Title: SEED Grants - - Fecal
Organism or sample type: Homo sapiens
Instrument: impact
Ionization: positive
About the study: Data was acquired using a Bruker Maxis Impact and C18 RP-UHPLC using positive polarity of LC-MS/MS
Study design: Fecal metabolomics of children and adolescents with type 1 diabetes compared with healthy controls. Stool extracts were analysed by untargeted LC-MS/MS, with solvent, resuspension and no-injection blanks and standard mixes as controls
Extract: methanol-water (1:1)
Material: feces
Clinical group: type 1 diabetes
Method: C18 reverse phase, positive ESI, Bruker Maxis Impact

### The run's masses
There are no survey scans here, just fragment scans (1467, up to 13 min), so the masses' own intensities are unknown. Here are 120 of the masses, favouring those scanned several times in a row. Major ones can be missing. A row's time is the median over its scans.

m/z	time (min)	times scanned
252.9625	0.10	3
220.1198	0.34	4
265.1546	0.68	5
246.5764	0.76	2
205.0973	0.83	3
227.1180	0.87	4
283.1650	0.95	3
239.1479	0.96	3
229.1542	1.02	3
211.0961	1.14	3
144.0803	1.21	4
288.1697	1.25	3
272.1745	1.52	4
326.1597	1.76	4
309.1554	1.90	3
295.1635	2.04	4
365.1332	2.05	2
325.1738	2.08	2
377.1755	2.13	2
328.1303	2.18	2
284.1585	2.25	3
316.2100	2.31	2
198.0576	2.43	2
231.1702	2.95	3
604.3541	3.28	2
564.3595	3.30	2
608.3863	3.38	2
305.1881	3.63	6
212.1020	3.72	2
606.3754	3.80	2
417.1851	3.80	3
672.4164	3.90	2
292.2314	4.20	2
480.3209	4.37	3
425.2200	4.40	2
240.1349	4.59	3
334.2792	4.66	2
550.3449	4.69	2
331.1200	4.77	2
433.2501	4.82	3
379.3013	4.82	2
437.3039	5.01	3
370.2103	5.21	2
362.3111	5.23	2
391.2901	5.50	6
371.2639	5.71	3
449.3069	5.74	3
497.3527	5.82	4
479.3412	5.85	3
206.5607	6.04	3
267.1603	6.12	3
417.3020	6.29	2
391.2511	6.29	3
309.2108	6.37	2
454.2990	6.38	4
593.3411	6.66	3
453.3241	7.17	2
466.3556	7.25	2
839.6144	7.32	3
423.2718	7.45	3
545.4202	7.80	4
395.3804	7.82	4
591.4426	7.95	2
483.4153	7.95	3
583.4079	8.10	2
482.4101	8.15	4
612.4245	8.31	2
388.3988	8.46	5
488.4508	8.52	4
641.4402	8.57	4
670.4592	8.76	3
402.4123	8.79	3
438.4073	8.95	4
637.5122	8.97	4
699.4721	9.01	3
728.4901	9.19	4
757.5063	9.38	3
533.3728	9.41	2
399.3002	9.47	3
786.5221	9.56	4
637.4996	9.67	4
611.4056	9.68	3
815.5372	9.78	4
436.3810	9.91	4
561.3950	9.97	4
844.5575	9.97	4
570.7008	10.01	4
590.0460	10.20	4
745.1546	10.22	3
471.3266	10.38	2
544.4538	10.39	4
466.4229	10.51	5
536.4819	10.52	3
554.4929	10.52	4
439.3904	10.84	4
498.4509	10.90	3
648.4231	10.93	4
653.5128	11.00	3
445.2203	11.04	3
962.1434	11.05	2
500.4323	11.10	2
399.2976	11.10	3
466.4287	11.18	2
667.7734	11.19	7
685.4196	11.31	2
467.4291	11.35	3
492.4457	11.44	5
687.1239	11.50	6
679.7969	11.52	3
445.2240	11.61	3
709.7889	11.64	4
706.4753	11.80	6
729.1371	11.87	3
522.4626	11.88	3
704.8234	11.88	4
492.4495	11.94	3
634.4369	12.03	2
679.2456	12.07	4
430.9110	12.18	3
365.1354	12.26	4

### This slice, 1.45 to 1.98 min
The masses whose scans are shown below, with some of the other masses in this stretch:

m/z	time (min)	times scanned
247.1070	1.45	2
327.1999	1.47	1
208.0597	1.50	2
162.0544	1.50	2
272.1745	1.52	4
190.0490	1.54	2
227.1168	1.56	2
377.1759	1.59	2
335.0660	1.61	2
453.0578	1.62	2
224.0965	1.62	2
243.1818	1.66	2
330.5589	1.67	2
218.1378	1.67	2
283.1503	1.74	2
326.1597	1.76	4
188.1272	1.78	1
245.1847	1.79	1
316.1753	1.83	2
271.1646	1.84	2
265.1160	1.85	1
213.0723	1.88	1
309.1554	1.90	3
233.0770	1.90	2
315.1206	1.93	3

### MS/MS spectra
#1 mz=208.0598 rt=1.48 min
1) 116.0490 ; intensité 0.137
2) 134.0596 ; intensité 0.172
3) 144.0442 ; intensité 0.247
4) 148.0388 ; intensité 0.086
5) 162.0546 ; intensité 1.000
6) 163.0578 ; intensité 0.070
Likely formula C10H9NO4 ([M+H]+, ion C10H10NO4+). (p = 1.00). Class: Indoles and derivatives.
Chance of each structure for C10H9NO4 [M+H]+: 2-(7-hydroxy-2-oxo-1,3-dihydroindol-3-yl)acetic acid, O=C(O)CC1C(=O)Nc2c(O)cccc21, p=0.14; 2-(6-hydroxy-2-oxo-1,3-dihydroindol-3-yl)acetic acid, O=C(O)CC1C(=O)Nc2cc(O)ccc21, p=0.05; 2-(5-hydroxy-2-oxo-1,3-dihydroindol-3-yl)acetic acid, O=C(O)CC1C(=O)Nc2ccc(O)cc21 (in silico), p=0.03; other, p=0.78
Peak assignments: 116.0490 C8H6N+ (loss of C2H4O4); 134.0596 C8H8NO+ (loss of C2H2O3); 144.0442 C9H6NO+ (loss of CH2O2 + H2O); 148.0388 C8H6NO2+ (loss of C2H4O2); 162.0546 C9H8NO2+ (loss of CH2O2)

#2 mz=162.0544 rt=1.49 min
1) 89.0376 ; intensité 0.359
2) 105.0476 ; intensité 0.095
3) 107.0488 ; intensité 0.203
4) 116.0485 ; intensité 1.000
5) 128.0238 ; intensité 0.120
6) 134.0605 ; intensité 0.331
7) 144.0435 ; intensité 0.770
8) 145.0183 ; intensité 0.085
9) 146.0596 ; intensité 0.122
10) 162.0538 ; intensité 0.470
Composition C9H8NO2+; not identified further. (p = 1.00). Class: Quinolines and derivatives.
Peak assignments: 89.0376 C7H5+ (loss of C2H3NO2); 107.0488 C7H7O+ (loss of C2HNO); 116.0485 C8H6N+ (loss of CH2O2); 134.0605 C8H8NO+ (loss of CO); 144.0435 C9H6NO+ (loss of H2O); 162.0538 precursor

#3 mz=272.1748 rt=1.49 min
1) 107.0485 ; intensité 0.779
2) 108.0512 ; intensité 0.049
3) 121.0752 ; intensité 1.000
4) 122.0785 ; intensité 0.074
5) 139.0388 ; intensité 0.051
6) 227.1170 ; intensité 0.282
Likely 4-[[2-(dimethylamino)ethyl-pyridin-2-ylamino]methyl]phenol, CN(C)CCN(Cc1ccc(O)cc1)c1ccccn1 (C16H21N3O, [M+H]+). (p = 0.72). Class: Benzene and substituted derivatives.
Chance of each structure for C16H21N3O [M+H]+: 4-[[2-(dimethylamino)ethyl-pyridin-2-ylamino]methyl]phenol, CN(C)CCN(Cc1ccc(O)cc1)c1ccccn1, p=0.72; other, p=0.28
Peak assignments: 107.0485 C7H7O+ hydroxybenzyl; 121.0752 C7H9N2+ (loss of C9H13NO); 227.1170 C14H15N2O+ (loss of C2H7N)

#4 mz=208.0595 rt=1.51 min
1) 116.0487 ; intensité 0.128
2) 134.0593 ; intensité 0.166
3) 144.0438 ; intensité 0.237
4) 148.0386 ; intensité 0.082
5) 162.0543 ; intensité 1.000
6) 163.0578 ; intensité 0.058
Likely formula C10H9NO4 ([M+H]+, ion C10H10NO4+). (p = 1.00). Class: Indoles and derivatives.
Chance of each structure for C10H9NO4 [M+H]+: 2-(7-hydroxy-2-oxo-1,3-dihydroindol-3-yl)acetic acid, O=C(O)CC1C(=O)Nc2c(O)cccc21, p=0.14; 2-(6-hydroxy-2-oxo-1,3-dihydroindol-3-yl)acetic acid, O=C(O)CC1C(=O)Nc2cc(O)ccc21, p=0.05; 2-(5-hydroxy-2-oxo-1,3-dihydroindol-3-yl)acetic acid, O=C(O)CC1C(=O)Nc2ccc(O)cc21 (in silico), p=0.03; other, p=0.78
Peak assignments: 116.0487 C8H6N+ (loss of C2H4O4); 134.0593 C8H8NO+ (loss of C2H2O3); 144.0438 C9H6NO+ (loss of CH2O2 + H2O); 148.0386 C8H6NO2+ (loss of C2H4O2); 162.0543 C9H8NO2+ (loss of CH2O2)

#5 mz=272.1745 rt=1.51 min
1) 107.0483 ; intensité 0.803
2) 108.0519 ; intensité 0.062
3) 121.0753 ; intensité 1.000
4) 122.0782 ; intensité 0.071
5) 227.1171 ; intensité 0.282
Likely 4-[[2-(dimethylamino)ethyl-pyridin-2-ylamino]methyl]phenol, CN(C)CCN(Cc1ccc(O)cc1)c1ccccn1 (C16H21N3O, [M+H]+). (p = 0.73). Class: Benzene and substituted derivatives.
Chance of each structure for C16H21N3O [M+H]+: 4-[[2-(dimethylamino)ethyl-pyridin-2-ylamino]methyl]phenol, CN(C)CCN(Cc1ccc(O)cc1)c1ccccn1, p=0.73; other, p=0.27
Peak assignments: 107.0483 C7H7O+ hydroxybenzyl; 121.0753 C7H9N2+ (loss of C9H13NO); 227.1171 C14H15N2O+ (loss of C2H7N)

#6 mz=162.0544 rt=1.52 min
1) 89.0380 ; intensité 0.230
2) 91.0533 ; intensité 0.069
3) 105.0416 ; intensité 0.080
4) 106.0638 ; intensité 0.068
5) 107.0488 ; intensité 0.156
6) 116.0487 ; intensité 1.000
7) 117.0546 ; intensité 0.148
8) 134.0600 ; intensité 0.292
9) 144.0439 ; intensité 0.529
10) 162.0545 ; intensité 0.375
Composition C9H8NO2+; not identified further. (p = 1.00). Class: Quinolines and derivatives.
Peak assignments: 89.0380 C7H5+ (loss of C2H3NO2); 91.0533 C7H7+ (loss of C2HNO2); 106.0638 C7H8N+ (loss of C2O2); 107.0488 C7H7O+ (loss of C2HNO); 116.0487 C8H6N+ (loss of CH2O2); 134.0600 C8H8NO+ (loss of CO); 144.0439 C9H6NO+ (loss of H2O); 162.0545 precursor

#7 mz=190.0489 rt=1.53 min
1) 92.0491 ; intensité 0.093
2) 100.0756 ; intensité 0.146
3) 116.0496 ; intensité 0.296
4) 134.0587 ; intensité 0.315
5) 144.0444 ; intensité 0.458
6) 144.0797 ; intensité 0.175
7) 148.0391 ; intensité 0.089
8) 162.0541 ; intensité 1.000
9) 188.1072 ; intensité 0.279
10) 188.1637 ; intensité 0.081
Elutes with scan 1, and together they fit one molecule, C10H9NO4, as [M+H]+ there and [M+H-H2O]+ here. That would make the ion C10H8NO3+.
Peak assignments: 92.0491 C6H6N+ (loss of C4H2O3); 116.0496 C8H6N+ (loss of C2H2O3); 134.0587 C8H8NO+ (loss of C2O2); 144.0444 C9H6NO+ (loss of CH2O2); 148.0391 C8H6NO2+ (loss of C2H2O); 162.0541 C9H8NO2+ (loss of CO)

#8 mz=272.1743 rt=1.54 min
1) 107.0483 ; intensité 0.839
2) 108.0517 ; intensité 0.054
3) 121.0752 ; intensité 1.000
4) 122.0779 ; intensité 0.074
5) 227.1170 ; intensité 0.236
Likely 4-[[2-(dimethylamino)ethyl-pyridin-2-ylamino]methyl]phenol, CN(C)CCN(Cc1ccc(O)cc1)c1ccccn1 (C16H21N3O, [M+H]+). (p = 0.73). Class: Benzene and substituted derivatives.
Chance of each structure for C16H21N3O [M+H]+: 4-[[2-(dimethylamino)ethyl-pyridin-2-ylamino]methyl]phenol, CN(C)CCN(Cc1ccc(O)cc1)c1ccccn1, p=0.73; other, p=0.27
Peak assignments: 107.0483 C7H7O+ hydroxybenzyl; 121.0752 C7H9N2+ (loss of C9H13NO); 227.1170 C14H15N2O+ (loss of C2H7N)

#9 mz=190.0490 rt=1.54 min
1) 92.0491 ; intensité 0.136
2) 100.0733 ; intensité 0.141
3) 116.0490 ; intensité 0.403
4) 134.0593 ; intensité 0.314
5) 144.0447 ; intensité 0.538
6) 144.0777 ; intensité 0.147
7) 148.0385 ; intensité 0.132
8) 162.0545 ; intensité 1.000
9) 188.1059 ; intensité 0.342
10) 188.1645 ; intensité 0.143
Comes out with scan 1, and together they fit one molecule, C10H9NO4, as [M+H]+ there and [M+H-H2O]+ here. So this ion is probably C10H8NO3+.
Peak assignments: 92.0491 C6H6N+ (loss of C4H2O3); 116.0490 C8H6N+ (loss of C2H2O3); 134.0593 C8H8NO+ (loss of C2O2); 144.0447 C9H6NO+ (loss of CH2O2); 148.0385 C8H6NO2+ (loss of C2H2O); 162.0545 C9H8NO2+ (loss of CO)

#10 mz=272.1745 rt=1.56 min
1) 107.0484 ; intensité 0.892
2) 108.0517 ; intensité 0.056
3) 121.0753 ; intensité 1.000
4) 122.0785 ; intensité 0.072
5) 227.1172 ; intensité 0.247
Likely 4-[[2-(dimethylamino)ethyl-pyridin-2-ylamino]methyl]phenol, CN(C)CCN(Cc1ccc(O)cc1)c1ccccn1 (C16H21N3O, [M+H]+). (p = 0.73). Class: Benzene and substituted derivatives.
Chance of each structure for C16H21N3O [M+H]+: 4-[[2-(dimethylamino)ethyl-pyridin-2-ylamino]methyl]phenol, CN(C)CCN(Cc1ccc(O)cc1)c1ccccn1, p=0.73; other, p=0.27
Peak assignments: 107.0484 C7H7O+ hydroxybenzyl; 121.0753 C7H9N2+ (loss of C9H13NO); 227.1172 C14H15N2O+ (loss of C2H7N)

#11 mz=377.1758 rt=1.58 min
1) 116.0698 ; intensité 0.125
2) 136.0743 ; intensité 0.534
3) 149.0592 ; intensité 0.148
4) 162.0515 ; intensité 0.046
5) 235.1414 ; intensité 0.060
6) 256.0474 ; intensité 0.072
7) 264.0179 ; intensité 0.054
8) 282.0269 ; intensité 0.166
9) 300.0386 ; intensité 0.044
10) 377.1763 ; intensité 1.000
Low-mass fragments fit 116.0698 C5H10NO2+. No confident formula. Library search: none.

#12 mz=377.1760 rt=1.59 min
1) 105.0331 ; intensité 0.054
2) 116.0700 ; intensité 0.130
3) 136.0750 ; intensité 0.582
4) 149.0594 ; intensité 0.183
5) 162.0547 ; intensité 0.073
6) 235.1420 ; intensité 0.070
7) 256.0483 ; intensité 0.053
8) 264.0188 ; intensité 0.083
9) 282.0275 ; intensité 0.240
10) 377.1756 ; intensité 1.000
Low-mass fragments fit 116.0700 C5H10NO2+. No confident formula. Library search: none.

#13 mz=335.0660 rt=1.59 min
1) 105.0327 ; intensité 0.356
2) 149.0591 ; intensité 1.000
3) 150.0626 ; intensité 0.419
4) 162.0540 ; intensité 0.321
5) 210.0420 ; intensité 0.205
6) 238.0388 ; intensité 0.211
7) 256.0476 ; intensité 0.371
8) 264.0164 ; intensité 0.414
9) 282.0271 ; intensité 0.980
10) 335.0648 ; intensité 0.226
Reads as calcium adduct ion (CaC11H19O9+). (p = 0.50)

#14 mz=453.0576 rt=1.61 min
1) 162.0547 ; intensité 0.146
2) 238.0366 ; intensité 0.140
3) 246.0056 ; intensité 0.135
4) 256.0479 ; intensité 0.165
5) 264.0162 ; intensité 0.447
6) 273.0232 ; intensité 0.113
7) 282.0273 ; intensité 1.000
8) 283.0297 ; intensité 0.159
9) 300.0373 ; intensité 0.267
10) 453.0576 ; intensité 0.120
Formula candidates: C18H17N2O10S+ 0.10. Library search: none.

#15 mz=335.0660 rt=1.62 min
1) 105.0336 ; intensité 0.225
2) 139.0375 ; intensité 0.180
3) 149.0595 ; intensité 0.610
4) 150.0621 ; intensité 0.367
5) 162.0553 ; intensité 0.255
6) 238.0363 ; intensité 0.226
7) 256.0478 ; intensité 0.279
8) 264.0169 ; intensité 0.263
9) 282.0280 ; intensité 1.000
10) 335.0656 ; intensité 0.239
Reads as calcium adduct ion (CaC11H19O9+). (p = 0.50)

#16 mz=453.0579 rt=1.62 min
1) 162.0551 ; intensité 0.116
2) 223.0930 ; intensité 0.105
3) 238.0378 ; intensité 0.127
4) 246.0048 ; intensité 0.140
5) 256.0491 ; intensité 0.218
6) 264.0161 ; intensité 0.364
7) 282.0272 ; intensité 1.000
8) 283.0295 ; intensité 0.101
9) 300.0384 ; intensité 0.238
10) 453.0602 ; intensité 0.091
Formula candidates: C18H17N2O10S+ 0.08. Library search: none.

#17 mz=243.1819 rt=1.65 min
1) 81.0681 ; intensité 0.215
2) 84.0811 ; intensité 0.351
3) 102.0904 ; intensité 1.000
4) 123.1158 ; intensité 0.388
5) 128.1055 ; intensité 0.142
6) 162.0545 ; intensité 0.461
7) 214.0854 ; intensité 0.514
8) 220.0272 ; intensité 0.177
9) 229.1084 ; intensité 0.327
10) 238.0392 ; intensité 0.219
Low-mass fragments fit 84.0811 C5H10N+. No confident formula. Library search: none.

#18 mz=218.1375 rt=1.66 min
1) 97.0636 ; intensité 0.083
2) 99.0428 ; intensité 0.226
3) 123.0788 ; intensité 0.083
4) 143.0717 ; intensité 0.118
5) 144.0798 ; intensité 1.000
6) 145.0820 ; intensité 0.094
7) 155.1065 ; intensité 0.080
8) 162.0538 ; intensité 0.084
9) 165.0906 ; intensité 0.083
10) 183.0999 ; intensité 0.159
Composition C10H20NO4+; not identified further.

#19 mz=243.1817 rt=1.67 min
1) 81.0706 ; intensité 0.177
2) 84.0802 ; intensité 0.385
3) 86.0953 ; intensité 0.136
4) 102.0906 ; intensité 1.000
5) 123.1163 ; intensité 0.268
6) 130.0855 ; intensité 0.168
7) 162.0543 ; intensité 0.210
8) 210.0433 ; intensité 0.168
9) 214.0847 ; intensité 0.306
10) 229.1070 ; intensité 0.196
Low-mass fragments fit 86.0953 C5H12N+, 84.0802 C5H10N+, 81.0706 C6H9+. No confident formula. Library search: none.

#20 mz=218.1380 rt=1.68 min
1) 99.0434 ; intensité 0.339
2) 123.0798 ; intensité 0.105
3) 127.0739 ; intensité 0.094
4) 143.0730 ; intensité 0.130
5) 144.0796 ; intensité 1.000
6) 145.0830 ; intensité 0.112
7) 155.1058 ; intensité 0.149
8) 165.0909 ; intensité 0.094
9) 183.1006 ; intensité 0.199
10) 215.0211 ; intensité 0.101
Composition C10H20NO4+; not identified further.

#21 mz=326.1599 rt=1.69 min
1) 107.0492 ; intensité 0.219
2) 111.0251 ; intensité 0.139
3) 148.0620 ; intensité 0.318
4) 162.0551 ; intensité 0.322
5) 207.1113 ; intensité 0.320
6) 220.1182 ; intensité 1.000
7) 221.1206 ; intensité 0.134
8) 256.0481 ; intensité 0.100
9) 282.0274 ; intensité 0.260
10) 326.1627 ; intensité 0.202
Formula candidates: C16H24NO6+ 0.44. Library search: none.

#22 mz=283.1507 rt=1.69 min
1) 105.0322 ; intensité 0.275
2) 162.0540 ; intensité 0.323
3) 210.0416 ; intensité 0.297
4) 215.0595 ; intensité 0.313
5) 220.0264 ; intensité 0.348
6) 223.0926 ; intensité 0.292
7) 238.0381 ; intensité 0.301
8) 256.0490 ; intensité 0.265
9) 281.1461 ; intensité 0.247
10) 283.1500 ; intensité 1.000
No confident formula. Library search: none.

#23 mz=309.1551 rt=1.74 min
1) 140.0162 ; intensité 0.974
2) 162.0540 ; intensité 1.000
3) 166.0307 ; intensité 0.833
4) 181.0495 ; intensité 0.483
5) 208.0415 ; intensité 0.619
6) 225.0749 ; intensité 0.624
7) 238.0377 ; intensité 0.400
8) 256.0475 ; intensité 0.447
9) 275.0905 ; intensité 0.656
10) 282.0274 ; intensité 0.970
No confident formula. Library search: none.

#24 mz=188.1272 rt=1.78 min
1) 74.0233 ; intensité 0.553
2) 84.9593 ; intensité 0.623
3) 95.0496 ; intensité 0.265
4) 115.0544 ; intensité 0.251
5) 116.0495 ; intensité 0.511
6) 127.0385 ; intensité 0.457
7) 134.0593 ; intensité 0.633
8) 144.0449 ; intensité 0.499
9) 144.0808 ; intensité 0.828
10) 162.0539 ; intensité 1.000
Low-mass fragments fit 74.0233 C2H4NO2+. No confident formula. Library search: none.

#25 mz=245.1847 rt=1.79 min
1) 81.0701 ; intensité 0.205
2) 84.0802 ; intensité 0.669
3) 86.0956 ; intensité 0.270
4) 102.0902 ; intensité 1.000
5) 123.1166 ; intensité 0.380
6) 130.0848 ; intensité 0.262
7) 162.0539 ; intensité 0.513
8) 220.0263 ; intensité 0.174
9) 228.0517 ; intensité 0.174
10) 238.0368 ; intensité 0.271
Likely formula C12H24N2O3 ([M+H]+, ion C12H25N2O3+). (p = 0.82). Class: Carboxylic acids and derivatives. A better scan would help confirm this.
Chance of each structure for C12H24N2O3 [M+H]+: Leucylleucine, CC(C)CC(N)C(=O)NC(CC(C)C)C(=O)O, p=0.06; H-Leu-Ile-OH, CCC(C)C(NC(=O)C(N)CC(C)C)C(=O)O, p=0.06; H-Ile-Leu-OH, CCC(C)C(N)C(=O)NC(CC(C)C)C(=O)O, p=0.03; other, p=0.85
Peak assignments: 81.0701 C6H9+ (loss of C6H16N2O3); 84.0802 C5H10N+ (loss of C7H15NO3); 86.0956 C5H12N+ (loss of C7H13NO3); 102.0902 C5H12NO+ (loss of C7H13NO2); 123.1166 C9H15+ (loss of C3H10N2O3); 130.0848 C6H12NO2+ (loss of C6H13NO)

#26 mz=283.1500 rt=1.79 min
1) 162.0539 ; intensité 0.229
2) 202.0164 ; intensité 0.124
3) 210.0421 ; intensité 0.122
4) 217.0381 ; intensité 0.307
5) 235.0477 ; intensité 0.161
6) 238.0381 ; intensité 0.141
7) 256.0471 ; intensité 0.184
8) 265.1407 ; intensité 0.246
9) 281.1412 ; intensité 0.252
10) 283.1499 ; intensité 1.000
Mass differences fit H2O to 265.1407. No confident formula. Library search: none.

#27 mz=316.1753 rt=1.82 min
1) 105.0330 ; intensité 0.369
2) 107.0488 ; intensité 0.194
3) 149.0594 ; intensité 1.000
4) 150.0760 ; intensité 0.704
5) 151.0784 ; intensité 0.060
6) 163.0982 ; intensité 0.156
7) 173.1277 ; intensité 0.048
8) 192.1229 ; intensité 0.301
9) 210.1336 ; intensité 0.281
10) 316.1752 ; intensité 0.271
Composition C15H26NO6+; not identified further. (p = 0.95). Class: Fatty Acyls. A better scan would help confirm this.
Peak assignments: 105.0330 C7H5O+; 107.0488 C7H7O+; 149.0594 C9H9O2+; 150.0760 C5H12NO4+ (loss of C10H14O2); 192.1229 C8H18NO4+ (loss of C7H8O2); 210.1336 C8H20NO5+ (loss of C7H6O); 316.1752 precursor

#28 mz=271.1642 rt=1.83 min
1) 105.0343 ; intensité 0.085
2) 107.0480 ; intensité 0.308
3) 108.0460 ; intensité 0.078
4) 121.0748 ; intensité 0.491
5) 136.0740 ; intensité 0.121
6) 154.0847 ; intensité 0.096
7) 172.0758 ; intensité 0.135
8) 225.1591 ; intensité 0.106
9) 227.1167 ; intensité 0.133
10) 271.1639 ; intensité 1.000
Mass differences fit CH2O2 to 225.1591. Formula candidates: C13H23N2O4+ 0.82. If right, neutral C13H22N2O4, [M+H]+. Under C13H23N2O4+: fragment formulas: 225.1591 C12H21N2O2+, 172.0758 C11H10NO+, 154.0847 C8H12NO2+, 136.0740 C8H10NO+, 121.0748 C7H9N2+, 108.0460 C6H6NO+, 107.0480 C7H7O+, 105.0343 C7H5O+. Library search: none.

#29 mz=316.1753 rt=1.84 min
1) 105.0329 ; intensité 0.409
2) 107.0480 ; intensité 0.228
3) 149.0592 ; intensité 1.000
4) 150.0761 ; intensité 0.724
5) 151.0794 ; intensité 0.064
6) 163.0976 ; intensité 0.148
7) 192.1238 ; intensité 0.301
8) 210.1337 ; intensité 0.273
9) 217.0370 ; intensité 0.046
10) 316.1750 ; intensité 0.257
Composition C15H26NO6+; not identified further. A better scan would help confirm this. (p = 0.93).
Peak assignments: 105.0329 C7H5O+; 107.0480 C7H7O+; 149.0592 C9H9O2+; 150.0761 C5H12NO4+ (loss of C10H14O2); 163.0976 C7H15O4+ (loss of C8H11NO2); 192.1238 C8H18NO4+ (loss of C7H8O2); 210.1337 C8H20NO5+ (loss of C7H6O); 316.1750 precursor

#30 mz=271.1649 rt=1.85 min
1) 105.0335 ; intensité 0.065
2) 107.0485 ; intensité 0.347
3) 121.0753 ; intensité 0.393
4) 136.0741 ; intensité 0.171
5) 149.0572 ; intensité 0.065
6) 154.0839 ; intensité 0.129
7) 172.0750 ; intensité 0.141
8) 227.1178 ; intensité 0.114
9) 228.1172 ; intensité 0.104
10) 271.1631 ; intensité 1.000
Formula candidates: C13H23N2O4+ 0.88. If right, neutral C13H22N2O4, [M+H]+. Under C13H23N2O4+: fragment formulas: 172.0750 C11H10NO+, 149.0572 C4H9N2O4+, 136.0741 C8H10NO+, 121.0753 C7H9N2+, 107.0485 C7H7O+, 105.0335 C7H5O+. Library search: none.

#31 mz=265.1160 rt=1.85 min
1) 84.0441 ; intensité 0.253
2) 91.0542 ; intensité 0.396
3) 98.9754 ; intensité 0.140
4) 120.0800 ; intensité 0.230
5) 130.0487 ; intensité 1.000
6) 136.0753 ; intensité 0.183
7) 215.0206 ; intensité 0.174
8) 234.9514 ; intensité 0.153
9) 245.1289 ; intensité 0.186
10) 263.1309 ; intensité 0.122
Tentatively Phenylacetylglutamine, NC(=O)CCC(NC(=O)Cc1ccccc1)C(=O)O or a related isomer (C13H16N2O4, [M+H]+). (p = 0.56). Class: Carboxylic acids and derivatives.
Chance of each structure for C13H16N2O4 [M+H]+: Phenylacetylglutamine, NC(=O)CCC(NC(=O)Cc1ccccc1)C(=O)O, p=0.36; other, p=0.64
Peak assignments: 84.0441 C4H6NO+ (loss of C9H11NO3); 91.0542 C7H7+ (loss of C6H10N2O4); 120.0800 C8H10N+ (loss of C5H7NO4); 130.0487 C5H8NO3+ (loss of C8H9NO); 136.0753 C8H10NO+ (loss of C5H7NO3)

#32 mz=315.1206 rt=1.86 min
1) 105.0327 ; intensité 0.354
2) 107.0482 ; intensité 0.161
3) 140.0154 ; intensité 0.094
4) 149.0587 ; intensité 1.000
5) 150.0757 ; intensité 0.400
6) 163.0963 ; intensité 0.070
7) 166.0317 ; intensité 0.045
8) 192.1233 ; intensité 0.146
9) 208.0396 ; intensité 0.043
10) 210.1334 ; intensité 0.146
Tentatively Diethylene glycol dibenzoate, O=C(OCCOCCOC(=O)c1ccccc1)c1ccccc1 or a related isomer (C18H18O5, [M+H]+). (p = 0.64).
Chance of each structure for C18H18O5 [M+H]+: Diethylene glycol dibenzoate, O=C(OCCOCCOC(=O)c1ccccc1)c1ccccc1, p=0.45; other, p=0.55
Peak assignments: 105.0327 C7H5O+; 107.0482 C7H7O+; 149.0587 C9H9O2+ (loss of C9H10O3)

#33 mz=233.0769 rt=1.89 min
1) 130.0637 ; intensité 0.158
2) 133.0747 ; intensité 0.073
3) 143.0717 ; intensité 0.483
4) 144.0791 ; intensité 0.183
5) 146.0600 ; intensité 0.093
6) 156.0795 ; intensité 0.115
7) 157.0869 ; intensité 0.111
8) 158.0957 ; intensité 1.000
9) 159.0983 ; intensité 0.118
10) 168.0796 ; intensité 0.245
Formula candidates: C12H13N2OS+ 0.20. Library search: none.

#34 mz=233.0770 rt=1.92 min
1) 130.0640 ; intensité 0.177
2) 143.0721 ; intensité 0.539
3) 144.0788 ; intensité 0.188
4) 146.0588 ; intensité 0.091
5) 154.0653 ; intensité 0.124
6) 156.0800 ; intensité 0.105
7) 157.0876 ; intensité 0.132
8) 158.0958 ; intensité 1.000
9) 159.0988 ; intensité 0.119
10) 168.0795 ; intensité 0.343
Formula candidates: C12H13N2OS+ 0.20. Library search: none.

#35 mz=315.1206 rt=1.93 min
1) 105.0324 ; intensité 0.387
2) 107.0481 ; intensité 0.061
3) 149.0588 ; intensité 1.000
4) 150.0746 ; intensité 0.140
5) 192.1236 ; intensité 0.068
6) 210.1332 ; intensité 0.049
Likely Diethylene glycol dibenzoate, O=C(OCCOCCOC(=O)c1ccccc1)c1ccccc1 (C18H18O5, [M+H]+). A better scan would help confirm this. (p = 0.86).
Chance of each structure for C18H18O5 [M+H]+: Diethylene glycol dibenzoate, O=C(OCCOCCOC(=O)c1ccccc1)c1ccccc1, p=0.86; other, p=0.14
Peak assignments: 105.0324 C7H5O+ benzoyl; 107.0481 C7H7O+ (*C(=O)c1ccccc1); 149.0588 C9H9O2+ (*CCOC(=O)c1ccccc1)

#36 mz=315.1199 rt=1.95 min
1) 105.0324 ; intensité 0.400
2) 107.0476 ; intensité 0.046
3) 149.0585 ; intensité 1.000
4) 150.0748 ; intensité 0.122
Likely Diethylene glycol dibenzoate, O=C(OCCOCCOC(=O)c1ccccc1)c1ccccc1 (C18H18O5, [M+H]+). A better scan would help confirm this. (p = 0.85).
Chance of each structure for C18H18O5 [M+H]+: Diethylene glycol dibenzoate, O=C(OCCOCCOC(=O)c1ccccc1)c1ccccc1, p=0.85; other, p=0.15
Peak assignments: 105.0324 C7H5O+ benzoyl; 107.0476 C7H7O+ (*C(=O)c1ccccc1); 149.0585 C9H9O2+ (*CCOC(=O)c1ccccc1)

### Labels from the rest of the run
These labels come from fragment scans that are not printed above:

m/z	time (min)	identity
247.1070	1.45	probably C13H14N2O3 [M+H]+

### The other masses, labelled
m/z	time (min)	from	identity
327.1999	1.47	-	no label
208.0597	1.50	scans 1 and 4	probably C10H9NO4 [M+H]+
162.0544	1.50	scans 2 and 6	C9H8NO2+
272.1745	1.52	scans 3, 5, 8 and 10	likely 4-[[2-(dimethylamino)ethyl-pyridin-2-ylamino]methyl]phenol, C16H21N3O [M+H]+
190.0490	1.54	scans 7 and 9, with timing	probably [M+H-H2O]+ of the molecule that gives 208.0597 (C10H9NO4)
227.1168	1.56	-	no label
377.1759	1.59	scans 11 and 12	no label
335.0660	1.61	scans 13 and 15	probably a calcium adduct ion
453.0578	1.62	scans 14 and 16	no label
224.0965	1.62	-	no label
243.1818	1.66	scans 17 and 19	no label
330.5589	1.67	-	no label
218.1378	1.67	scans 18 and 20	probably C10H20NO4+
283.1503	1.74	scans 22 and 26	no label
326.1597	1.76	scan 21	no label
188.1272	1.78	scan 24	no label
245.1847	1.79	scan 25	probably C12H24N2O3 [M+H]+
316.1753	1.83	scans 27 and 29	probably C15H26NO6+
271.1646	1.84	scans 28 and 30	no label
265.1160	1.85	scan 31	tentatively Phenylacetylglutamine or an isomer, C13H16N2O4 [M+H]+
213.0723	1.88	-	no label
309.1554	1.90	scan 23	no label
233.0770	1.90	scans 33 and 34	no label
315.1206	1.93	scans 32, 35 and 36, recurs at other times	likely Diethylene glycol dibenzoate, C18H18O5 [M+H]+, usually a lab contaminant (perhaps background, or a peak's tail)

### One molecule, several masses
- At 1.50 min, 2 masses probably come from one molecule, C10H9NO4: 208.0597 [M+H]+ and 190.0490 [M+H-H2O]+.